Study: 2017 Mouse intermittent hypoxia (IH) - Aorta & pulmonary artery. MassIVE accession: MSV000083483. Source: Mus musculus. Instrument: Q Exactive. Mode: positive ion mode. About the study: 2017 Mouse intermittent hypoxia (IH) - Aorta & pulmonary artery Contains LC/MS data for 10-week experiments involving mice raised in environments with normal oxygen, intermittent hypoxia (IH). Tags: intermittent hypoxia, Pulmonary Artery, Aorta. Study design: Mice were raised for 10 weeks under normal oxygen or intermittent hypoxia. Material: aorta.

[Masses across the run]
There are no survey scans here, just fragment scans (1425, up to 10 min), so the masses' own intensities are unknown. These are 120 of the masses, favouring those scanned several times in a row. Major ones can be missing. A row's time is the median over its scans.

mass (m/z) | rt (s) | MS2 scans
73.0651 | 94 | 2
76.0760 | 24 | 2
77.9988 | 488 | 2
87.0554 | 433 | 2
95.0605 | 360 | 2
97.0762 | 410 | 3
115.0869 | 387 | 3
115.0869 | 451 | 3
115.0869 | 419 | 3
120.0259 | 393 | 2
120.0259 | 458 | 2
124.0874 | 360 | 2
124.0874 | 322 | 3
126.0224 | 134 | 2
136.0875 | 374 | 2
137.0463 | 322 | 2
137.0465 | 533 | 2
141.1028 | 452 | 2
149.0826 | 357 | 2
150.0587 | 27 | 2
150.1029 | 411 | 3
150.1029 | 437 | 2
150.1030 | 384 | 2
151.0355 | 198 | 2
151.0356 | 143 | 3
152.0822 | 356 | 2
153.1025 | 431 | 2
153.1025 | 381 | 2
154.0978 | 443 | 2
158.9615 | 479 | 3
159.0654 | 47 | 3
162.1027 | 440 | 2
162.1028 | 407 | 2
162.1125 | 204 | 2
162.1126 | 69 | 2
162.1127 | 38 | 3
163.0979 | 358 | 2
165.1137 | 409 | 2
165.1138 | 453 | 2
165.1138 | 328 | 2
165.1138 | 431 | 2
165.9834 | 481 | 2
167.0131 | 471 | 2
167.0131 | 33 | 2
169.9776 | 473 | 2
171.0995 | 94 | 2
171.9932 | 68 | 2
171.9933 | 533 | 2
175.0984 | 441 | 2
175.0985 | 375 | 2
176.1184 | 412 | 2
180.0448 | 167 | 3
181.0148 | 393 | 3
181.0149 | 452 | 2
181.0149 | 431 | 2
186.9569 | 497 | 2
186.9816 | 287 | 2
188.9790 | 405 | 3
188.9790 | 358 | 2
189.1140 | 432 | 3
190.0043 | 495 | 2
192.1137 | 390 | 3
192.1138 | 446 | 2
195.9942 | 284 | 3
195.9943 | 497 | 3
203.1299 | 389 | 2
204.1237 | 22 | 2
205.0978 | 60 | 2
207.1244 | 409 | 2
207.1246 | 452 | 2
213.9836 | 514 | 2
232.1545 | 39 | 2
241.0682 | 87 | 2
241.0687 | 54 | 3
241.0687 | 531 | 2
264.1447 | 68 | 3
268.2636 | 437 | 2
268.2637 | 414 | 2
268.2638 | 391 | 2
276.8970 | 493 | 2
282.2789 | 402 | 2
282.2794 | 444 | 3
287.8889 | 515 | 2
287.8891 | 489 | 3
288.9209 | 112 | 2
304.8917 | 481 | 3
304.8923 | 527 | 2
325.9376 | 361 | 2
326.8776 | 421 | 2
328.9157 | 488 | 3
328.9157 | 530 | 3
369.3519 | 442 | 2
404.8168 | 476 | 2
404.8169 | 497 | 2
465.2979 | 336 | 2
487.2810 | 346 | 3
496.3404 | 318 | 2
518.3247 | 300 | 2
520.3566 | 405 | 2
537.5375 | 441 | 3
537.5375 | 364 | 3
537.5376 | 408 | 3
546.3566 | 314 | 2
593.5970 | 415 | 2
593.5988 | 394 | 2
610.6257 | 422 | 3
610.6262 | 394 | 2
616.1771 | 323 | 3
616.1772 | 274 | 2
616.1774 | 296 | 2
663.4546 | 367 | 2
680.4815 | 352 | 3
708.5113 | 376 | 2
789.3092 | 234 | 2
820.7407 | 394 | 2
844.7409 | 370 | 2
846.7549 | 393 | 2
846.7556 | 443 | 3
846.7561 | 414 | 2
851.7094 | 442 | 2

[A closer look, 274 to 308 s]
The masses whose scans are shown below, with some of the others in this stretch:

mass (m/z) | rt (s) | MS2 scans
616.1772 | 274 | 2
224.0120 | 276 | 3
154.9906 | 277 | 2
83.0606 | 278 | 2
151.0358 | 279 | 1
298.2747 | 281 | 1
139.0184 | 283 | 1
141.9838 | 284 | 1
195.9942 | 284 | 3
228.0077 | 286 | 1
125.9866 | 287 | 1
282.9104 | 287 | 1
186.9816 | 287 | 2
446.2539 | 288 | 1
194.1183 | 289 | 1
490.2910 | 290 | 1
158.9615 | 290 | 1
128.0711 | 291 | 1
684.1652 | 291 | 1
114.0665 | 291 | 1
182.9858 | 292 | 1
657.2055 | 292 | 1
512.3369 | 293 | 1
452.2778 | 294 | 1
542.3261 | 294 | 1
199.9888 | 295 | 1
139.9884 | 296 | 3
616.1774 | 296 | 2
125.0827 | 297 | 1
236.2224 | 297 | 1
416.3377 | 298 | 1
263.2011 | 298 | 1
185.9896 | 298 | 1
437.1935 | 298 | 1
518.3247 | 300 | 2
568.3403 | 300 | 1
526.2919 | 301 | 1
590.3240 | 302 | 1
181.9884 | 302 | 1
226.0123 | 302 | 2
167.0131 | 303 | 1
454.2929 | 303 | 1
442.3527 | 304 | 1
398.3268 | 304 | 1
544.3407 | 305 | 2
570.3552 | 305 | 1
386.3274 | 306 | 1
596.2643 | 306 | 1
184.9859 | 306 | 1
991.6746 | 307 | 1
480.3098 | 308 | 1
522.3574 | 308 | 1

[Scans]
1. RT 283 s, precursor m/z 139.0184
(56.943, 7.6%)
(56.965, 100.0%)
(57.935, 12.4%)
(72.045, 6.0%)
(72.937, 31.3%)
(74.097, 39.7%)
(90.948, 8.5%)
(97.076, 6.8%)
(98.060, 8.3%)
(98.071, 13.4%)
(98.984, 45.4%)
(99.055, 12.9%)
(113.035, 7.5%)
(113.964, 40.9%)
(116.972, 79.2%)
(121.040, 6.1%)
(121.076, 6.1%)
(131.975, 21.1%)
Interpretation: No confident match or formula.

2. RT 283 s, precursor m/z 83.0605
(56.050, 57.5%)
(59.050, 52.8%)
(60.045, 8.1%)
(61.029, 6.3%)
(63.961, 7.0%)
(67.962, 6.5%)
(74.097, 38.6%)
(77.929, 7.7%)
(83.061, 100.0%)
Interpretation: [M+H]+ of C4H6N2; best candidate, uncertain: Fomepizole, Cc1cn[nH]c1.

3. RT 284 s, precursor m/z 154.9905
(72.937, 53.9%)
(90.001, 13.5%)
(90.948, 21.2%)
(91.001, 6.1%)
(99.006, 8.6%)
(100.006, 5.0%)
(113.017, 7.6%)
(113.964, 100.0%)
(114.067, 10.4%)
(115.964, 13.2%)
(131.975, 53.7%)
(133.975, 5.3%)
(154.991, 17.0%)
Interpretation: Likely inorganic or metal-containing ion. Confidence 0.80.

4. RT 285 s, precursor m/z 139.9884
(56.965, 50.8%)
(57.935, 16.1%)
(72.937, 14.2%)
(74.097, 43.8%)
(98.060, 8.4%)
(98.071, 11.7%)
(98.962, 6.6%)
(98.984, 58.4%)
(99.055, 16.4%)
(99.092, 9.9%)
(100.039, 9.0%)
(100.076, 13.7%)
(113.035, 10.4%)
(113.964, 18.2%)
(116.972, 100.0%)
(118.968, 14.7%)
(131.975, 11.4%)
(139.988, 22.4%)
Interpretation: Likely inorganic or metal-containing ion. Confidence 0.80.

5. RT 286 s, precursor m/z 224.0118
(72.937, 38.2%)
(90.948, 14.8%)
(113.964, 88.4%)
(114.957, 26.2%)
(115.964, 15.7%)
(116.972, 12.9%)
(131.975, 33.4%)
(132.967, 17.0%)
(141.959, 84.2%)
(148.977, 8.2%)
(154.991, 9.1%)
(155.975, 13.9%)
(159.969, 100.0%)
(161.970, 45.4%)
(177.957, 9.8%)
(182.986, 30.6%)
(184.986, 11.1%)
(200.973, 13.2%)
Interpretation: Likely inorganic or metal-containing ion. Confidence 0.80.

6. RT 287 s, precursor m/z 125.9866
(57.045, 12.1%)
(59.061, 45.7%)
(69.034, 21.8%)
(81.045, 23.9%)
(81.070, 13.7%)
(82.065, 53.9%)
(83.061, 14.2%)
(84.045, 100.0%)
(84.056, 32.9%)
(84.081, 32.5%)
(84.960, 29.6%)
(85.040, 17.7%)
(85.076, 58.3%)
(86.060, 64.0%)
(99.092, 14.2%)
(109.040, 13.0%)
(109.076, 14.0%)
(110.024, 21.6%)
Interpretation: No annotation.

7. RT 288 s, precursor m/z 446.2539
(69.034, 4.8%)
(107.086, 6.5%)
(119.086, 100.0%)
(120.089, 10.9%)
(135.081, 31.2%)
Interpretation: Ion C25H36NO6+, likely [M+NH4]+ of C25H32O6; structure open. Confidence 0.90.
Peak assignments: 135.081 C9H11O+ | 119.086 C9H11+ | 107.086 C8H11+ | 69.034 C4H5O+
Candidates for C25H32O6 [M+NH4]+, with the chance of each: Cc1ccc(C2OC(C(O)CO)C3OC(c4ccc(C)c(C)c4)OC(C)C3O2)cc1C, p=13% | Cc1ccc(C2OC3COC(c4ccc(C(C)C)cc4)OC3C(C(O)CO)O2)cc1C, p=9% | Cc1ccc(C2OCC3OC(c4ccc(C(C)C)cc4)OC(C(O)CO)C3O2)cc1C, p=5% | none of these, p=73%

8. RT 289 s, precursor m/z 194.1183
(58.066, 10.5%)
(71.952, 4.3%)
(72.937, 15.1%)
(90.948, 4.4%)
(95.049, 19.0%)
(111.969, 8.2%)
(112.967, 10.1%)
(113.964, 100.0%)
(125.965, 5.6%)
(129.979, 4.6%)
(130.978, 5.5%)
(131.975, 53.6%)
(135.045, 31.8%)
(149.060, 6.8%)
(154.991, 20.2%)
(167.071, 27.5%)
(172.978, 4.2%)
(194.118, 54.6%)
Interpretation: Ion C11H16NO2+, likely [M+H]+ of C11H15NO2; structure open. Much of the strong signal is not assigned to this ion.

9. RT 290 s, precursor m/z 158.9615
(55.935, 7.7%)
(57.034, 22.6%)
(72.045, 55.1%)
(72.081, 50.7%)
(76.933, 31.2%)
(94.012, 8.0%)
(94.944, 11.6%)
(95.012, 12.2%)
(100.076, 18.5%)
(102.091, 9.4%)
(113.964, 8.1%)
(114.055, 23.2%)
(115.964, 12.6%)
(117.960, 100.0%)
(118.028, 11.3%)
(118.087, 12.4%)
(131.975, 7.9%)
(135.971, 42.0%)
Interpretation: Not annotated.

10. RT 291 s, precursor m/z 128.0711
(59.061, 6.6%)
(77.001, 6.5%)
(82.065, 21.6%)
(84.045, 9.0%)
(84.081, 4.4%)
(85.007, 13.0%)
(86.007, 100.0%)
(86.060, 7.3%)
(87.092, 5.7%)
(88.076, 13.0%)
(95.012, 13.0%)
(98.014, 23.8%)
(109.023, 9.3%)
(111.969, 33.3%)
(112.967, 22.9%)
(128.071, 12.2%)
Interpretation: Best ion formula, uncertain: C6H10NO2+. Much of the strong signal is not assigned to this ion.

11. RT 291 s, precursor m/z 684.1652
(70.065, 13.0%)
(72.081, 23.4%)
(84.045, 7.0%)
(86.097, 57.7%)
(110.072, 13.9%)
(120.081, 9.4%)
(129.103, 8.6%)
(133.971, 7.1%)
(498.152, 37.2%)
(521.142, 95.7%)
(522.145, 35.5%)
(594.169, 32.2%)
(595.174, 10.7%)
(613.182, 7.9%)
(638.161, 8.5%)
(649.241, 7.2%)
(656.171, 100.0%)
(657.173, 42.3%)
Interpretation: Losses from the precursor: CO to 656.171. Low-mass fragments fit 129.103 C6H13N2O+, 120.081 C8H10N+, 110.072 C5H8N3+, 86.097 C5H12N+, 84.045 C4H6NO+, 72.081 C4H10N+, 70.065 C4H8N+. Possible markers: 86.097 (leucine or isoleucine immonium).

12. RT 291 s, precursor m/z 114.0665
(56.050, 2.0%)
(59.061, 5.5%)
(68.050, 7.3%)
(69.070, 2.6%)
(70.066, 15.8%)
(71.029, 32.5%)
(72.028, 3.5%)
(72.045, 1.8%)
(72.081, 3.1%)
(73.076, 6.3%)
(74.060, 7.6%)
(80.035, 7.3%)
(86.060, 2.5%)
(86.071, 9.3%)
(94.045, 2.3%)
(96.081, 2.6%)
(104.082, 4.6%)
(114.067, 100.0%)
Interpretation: Best ion formula, uncertain: C4H8N3O+.

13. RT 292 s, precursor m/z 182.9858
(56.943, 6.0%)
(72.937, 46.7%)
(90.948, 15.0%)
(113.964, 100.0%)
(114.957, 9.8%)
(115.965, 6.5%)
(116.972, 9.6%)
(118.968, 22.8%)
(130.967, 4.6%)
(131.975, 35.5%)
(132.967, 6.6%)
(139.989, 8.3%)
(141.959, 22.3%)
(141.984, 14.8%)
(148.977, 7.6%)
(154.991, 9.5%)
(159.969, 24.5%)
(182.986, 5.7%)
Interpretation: Likely inorganic or metal-containing ion. Confidence 0.80.

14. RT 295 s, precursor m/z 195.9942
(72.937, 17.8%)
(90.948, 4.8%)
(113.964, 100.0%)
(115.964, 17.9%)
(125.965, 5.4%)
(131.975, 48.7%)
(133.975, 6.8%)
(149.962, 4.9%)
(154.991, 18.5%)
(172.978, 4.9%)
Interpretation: Likely inorganic or metal-containing ion. Confidence 0.80.

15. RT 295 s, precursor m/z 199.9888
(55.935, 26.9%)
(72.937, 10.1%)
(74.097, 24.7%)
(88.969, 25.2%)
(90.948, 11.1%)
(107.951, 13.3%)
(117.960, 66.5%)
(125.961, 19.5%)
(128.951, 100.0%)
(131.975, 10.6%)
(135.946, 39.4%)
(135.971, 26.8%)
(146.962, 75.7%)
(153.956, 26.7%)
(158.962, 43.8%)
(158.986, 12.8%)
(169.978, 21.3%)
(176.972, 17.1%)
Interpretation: Likely inorganic or metal-containing ion. Confidence 0.80.

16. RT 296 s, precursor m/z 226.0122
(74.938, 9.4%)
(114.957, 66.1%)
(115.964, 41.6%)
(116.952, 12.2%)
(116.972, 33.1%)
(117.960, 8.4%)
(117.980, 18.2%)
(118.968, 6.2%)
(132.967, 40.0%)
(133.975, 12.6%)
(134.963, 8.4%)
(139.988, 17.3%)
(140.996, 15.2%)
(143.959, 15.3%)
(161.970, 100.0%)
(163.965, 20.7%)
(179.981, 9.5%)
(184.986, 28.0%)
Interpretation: Likely inorganic or metal-containing ion. Confidence 0.80.

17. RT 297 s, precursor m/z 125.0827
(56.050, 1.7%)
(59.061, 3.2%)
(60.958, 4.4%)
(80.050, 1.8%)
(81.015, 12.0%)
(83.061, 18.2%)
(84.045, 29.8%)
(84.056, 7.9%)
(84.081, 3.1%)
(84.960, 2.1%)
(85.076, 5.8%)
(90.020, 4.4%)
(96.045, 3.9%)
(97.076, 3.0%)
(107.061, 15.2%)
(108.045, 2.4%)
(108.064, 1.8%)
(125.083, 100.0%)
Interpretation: Best ion formula, uncertain: C5H9N4+. A better scan would help confirm this.

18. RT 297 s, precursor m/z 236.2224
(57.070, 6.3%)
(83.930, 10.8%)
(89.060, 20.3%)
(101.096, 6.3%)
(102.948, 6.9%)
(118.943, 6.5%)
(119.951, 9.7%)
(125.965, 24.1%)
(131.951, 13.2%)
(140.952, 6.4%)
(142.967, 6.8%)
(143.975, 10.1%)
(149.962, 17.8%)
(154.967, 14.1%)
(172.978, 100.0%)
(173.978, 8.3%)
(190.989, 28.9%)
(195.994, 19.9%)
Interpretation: Best ion formula, uncertain: C12H30NO3+. The call may need more than this one scan. Much of the strong signal is not assigned to this ion.

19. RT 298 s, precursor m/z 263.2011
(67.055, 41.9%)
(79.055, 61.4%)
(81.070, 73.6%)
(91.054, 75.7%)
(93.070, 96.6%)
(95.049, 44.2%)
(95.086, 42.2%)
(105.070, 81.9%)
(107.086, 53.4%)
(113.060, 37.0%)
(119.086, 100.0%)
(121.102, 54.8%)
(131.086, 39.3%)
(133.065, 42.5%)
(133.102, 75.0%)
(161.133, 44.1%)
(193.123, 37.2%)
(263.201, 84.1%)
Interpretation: Tentatively the lipid FA 17:3;O (C17H28O3, [M+H-H2O]+). Confidence 0.68.
Peak assignments: 263.201 C17H27O2+ (precursor) | 193.123 C12H17O2+ | 161.133 C12H17+ | 133.102 C10H13+ | 133.065 C9H9O+ | 131.086 C10H11+ | 121.102 C9H13+ | 119.086 C9H11+ | 113.060 C6H9O2+ | 107.086 C8H11+ | 105.070 C8H9+ | 95.086 C7H11+ | 95.049 C6H7O+ | 93.070 C7H9+ | 91.054 C7H7+ | 81.070 C6H9+ | 79.055 C6H7+ | 67.055 C5H7+

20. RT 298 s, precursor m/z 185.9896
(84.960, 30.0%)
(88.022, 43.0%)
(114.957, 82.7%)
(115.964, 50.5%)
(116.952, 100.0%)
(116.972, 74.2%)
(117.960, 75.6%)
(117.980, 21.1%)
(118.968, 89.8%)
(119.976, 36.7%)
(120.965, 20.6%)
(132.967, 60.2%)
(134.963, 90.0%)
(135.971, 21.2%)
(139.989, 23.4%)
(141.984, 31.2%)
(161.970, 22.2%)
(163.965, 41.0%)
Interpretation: Likely inorganic or metal-containing ion. Confidence 0.80.

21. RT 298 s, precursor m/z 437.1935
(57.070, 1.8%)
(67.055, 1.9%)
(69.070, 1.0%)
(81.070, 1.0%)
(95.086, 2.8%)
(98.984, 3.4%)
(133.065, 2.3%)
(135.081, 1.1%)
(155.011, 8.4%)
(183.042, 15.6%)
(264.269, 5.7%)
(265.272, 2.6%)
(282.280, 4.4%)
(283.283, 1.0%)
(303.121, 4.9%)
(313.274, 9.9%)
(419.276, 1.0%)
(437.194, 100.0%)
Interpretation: Best ion formula, uncertain: C24H30NaO6+. Confidence 0.69.
Peak assignments: 437.194 C24H30NaO6+ (precursor) | 303.121 C15H20NaO5+ | 183.042 C10H8NaO2+ | 135.081 C9H11O+ | 133.065 C9H9O+ | 95.086 C7H11+ | 81.070 C6H9+ | 69.070 C5H9+ | 67.055 C5H7+ | 57.070 C4H9+

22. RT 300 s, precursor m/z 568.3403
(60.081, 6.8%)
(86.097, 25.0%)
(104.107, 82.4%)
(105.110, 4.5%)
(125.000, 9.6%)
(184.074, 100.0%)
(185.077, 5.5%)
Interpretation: LPC 22:6, C30H50NO7P, [M+H]+; lysophosphatidylcholine by its class-specific fragments.
Peak assignments: 184.074 C5H15NO4P+ | 125.000 C2H6O4P+ | 104.107 C5H14NO+ | 86.097 C5H12N+ | 60.081 C3H10N+

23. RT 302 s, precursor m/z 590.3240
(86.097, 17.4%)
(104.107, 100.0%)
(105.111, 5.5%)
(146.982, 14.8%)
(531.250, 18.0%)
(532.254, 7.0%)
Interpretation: Appears at about the same time as scan 22, and the two masses fit one molecule, C30H50NO7P, as [M+H]+ there and [M+Na]+ here. Tentatively the lipid LPC 22:6 (C30H50NO7P, [M+Na]+). Confidence 0.70.
Peak assignments: 531.250 C27H41NaO7P+ | 146.982 C2H5NaO4P+ | 104.107 C5H14NO+ | 86.097 C5H12N+

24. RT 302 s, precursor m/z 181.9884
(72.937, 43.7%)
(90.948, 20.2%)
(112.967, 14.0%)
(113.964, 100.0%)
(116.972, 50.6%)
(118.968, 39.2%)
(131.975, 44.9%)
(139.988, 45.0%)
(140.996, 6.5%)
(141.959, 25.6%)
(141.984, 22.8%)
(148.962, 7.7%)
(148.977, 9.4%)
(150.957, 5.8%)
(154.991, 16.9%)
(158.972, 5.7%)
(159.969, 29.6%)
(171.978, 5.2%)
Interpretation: Likely inorganic or metal-containing ion. Confidence 0.80.

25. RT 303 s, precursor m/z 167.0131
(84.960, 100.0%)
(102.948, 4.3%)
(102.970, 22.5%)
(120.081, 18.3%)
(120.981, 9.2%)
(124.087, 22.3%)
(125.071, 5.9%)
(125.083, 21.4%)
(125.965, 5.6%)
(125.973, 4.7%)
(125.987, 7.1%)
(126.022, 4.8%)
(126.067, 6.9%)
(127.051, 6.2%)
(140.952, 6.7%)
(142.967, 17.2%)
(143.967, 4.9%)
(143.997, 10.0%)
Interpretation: Reads as calcium adduct ion (CaC5H7N2O2+). A better scan would help confirm this. Confidence 0.84.

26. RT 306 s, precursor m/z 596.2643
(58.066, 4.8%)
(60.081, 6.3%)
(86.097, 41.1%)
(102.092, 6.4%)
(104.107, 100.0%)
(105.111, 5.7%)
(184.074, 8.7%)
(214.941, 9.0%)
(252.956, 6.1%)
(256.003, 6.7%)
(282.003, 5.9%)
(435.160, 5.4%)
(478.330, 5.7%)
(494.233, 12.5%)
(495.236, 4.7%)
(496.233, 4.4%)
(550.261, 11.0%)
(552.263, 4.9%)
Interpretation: Best ion formula, uncertain: C23H39N7NaO10+. The call may need more than this one scan. Confidence 0.62.
Peak assignments: 550.261 C22H37N7NaO8+ | 496.233 C15H35N7NaO10+ | 494.233 C19H33N7NaO7+ | 435.160 C16H24N6NaO7+ | 104.107 C5H14NO+ | 102.092 C5H12NO+ | 86.097 C5H12N+ | 60.081 C3H10N+ | 58.066 C3H8N+

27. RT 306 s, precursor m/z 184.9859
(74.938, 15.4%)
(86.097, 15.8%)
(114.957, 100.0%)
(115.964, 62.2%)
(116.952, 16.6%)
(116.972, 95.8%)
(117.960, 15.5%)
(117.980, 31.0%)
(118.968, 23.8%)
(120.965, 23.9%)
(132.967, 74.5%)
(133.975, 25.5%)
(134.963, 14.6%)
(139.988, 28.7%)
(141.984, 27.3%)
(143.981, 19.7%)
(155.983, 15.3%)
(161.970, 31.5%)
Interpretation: Likely inorganic or metal-containing ion. Confidence 0.80.

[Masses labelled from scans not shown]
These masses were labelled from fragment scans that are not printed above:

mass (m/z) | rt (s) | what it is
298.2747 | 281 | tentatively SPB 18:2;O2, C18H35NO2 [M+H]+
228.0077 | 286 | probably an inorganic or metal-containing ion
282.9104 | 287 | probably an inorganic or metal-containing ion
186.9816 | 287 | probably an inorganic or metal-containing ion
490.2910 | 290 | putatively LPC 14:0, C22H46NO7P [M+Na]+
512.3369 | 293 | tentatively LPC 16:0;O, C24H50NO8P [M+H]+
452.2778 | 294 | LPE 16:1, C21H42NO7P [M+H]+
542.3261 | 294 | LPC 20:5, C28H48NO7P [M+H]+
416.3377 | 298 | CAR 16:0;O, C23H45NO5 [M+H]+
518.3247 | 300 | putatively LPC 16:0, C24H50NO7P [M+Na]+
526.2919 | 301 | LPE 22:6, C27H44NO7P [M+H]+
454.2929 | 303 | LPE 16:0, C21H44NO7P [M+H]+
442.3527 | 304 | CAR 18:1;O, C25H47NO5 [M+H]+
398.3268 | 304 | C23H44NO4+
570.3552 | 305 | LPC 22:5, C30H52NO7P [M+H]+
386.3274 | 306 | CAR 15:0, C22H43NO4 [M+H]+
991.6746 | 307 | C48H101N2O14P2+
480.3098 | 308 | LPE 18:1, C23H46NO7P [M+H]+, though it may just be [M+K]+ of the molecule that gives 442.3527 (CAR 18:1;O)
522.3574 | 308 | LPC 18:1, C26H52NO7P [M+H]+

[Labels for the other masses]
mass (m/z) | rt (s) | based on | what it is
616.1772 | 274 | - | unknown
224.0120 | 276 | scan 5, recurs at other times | probably an inorganic or metal-containing ion (perhaps background, or a peak's tail)
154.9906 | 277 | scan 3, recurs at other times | probably an inorganic or metal-containing ion (perhaps background, or a peak's tail)
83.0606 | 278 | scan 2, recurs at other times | tentatively Fomepizole, C4H6N2 [M+H]+ (perhaps background, or a peak's tail)
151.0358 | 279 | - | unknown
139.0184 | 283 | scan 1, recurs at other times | unknown (perhaps background, or a peak's tail)
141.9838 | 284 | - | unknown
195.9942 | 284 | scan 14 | probably an inorganic or metal-containing ion
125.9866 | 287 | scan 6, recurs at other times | unknown (perhaps background, or a peak's tail)
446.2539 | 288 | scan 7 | probably C25H32O6 [M+NH4]+
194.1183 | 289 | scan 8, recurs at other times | probably C11H15NO2 [M+H]+ (the spectrum may be mixed) (perhaps background, or a peak's tail)
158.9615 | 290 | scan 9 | unknown
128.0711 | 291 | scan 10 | tentatively C6H10NO2+ (the spectrum may be mixed)
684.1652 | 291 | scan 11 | unknown
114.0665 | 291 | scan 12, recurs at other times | tentatively C4H8N3O+ (perhaps background, or a peak's tail)
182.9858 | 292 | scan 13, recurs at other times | probably an inorganic or metal-containing ion (perhaps background, or a peak's tail)
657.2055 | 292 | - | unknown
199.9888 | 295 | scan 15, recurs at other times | probably an inorganic or metal-containing ion (perhaps background, or a peak's tail)
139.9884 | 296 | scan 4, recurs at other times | probably an inorganic or metal-containing ion (perhaps background, or a peak's tail)
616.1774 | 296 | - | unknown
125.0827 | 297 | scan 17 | tentatively C5H9N4+
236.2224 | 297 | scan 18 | tentatively C12H30NO3+ (the spectrum may be mixed)
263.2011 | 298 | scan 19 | tentatively FA 17:3;O, C17H28O3 [M+H-H2O]+
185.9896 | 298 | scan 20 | probably an inorganic or metal-containing ion
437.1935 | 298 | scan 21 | tentatively C24H30NaO6+
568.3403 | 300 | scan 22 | LPC 22:6, C30H50NO7P [M+H]+
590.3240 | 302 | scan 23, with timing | probably [M+Na]+ of the molecule that gives 568.3403 (LPC 22:6)
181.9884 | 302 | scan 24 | probably an inorganic or metal-containing ion
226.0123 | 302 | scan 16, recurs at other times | probably an inorganic or metal-containing ion (perhaps background, or a peak's tail)
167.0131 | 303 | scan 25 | probably a calcium adduct ion
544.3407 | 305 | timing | probably [M+Na]+ of the molecule that gives 522.3574 (LPC 18:1)
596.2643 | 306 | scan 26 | tentatively C23H39N7NaO10+
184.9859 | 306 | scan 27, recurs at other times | probably an inorganic or metal-containing ion (perhaps background, or a peak's tail)

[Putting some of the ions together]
- At 300 s, 2 masses probably come from one molecule, LPC 22:6 (C30H50NO7P): 568.3403 [M+H]+ and 590.3240 [M+Na]+.
- At 308 s, 2 masses probably come from one molecule, LPC 18:1 (C26H52NO7P): 522.3574 [M+H]+ and 544.3407 [M+Na]+.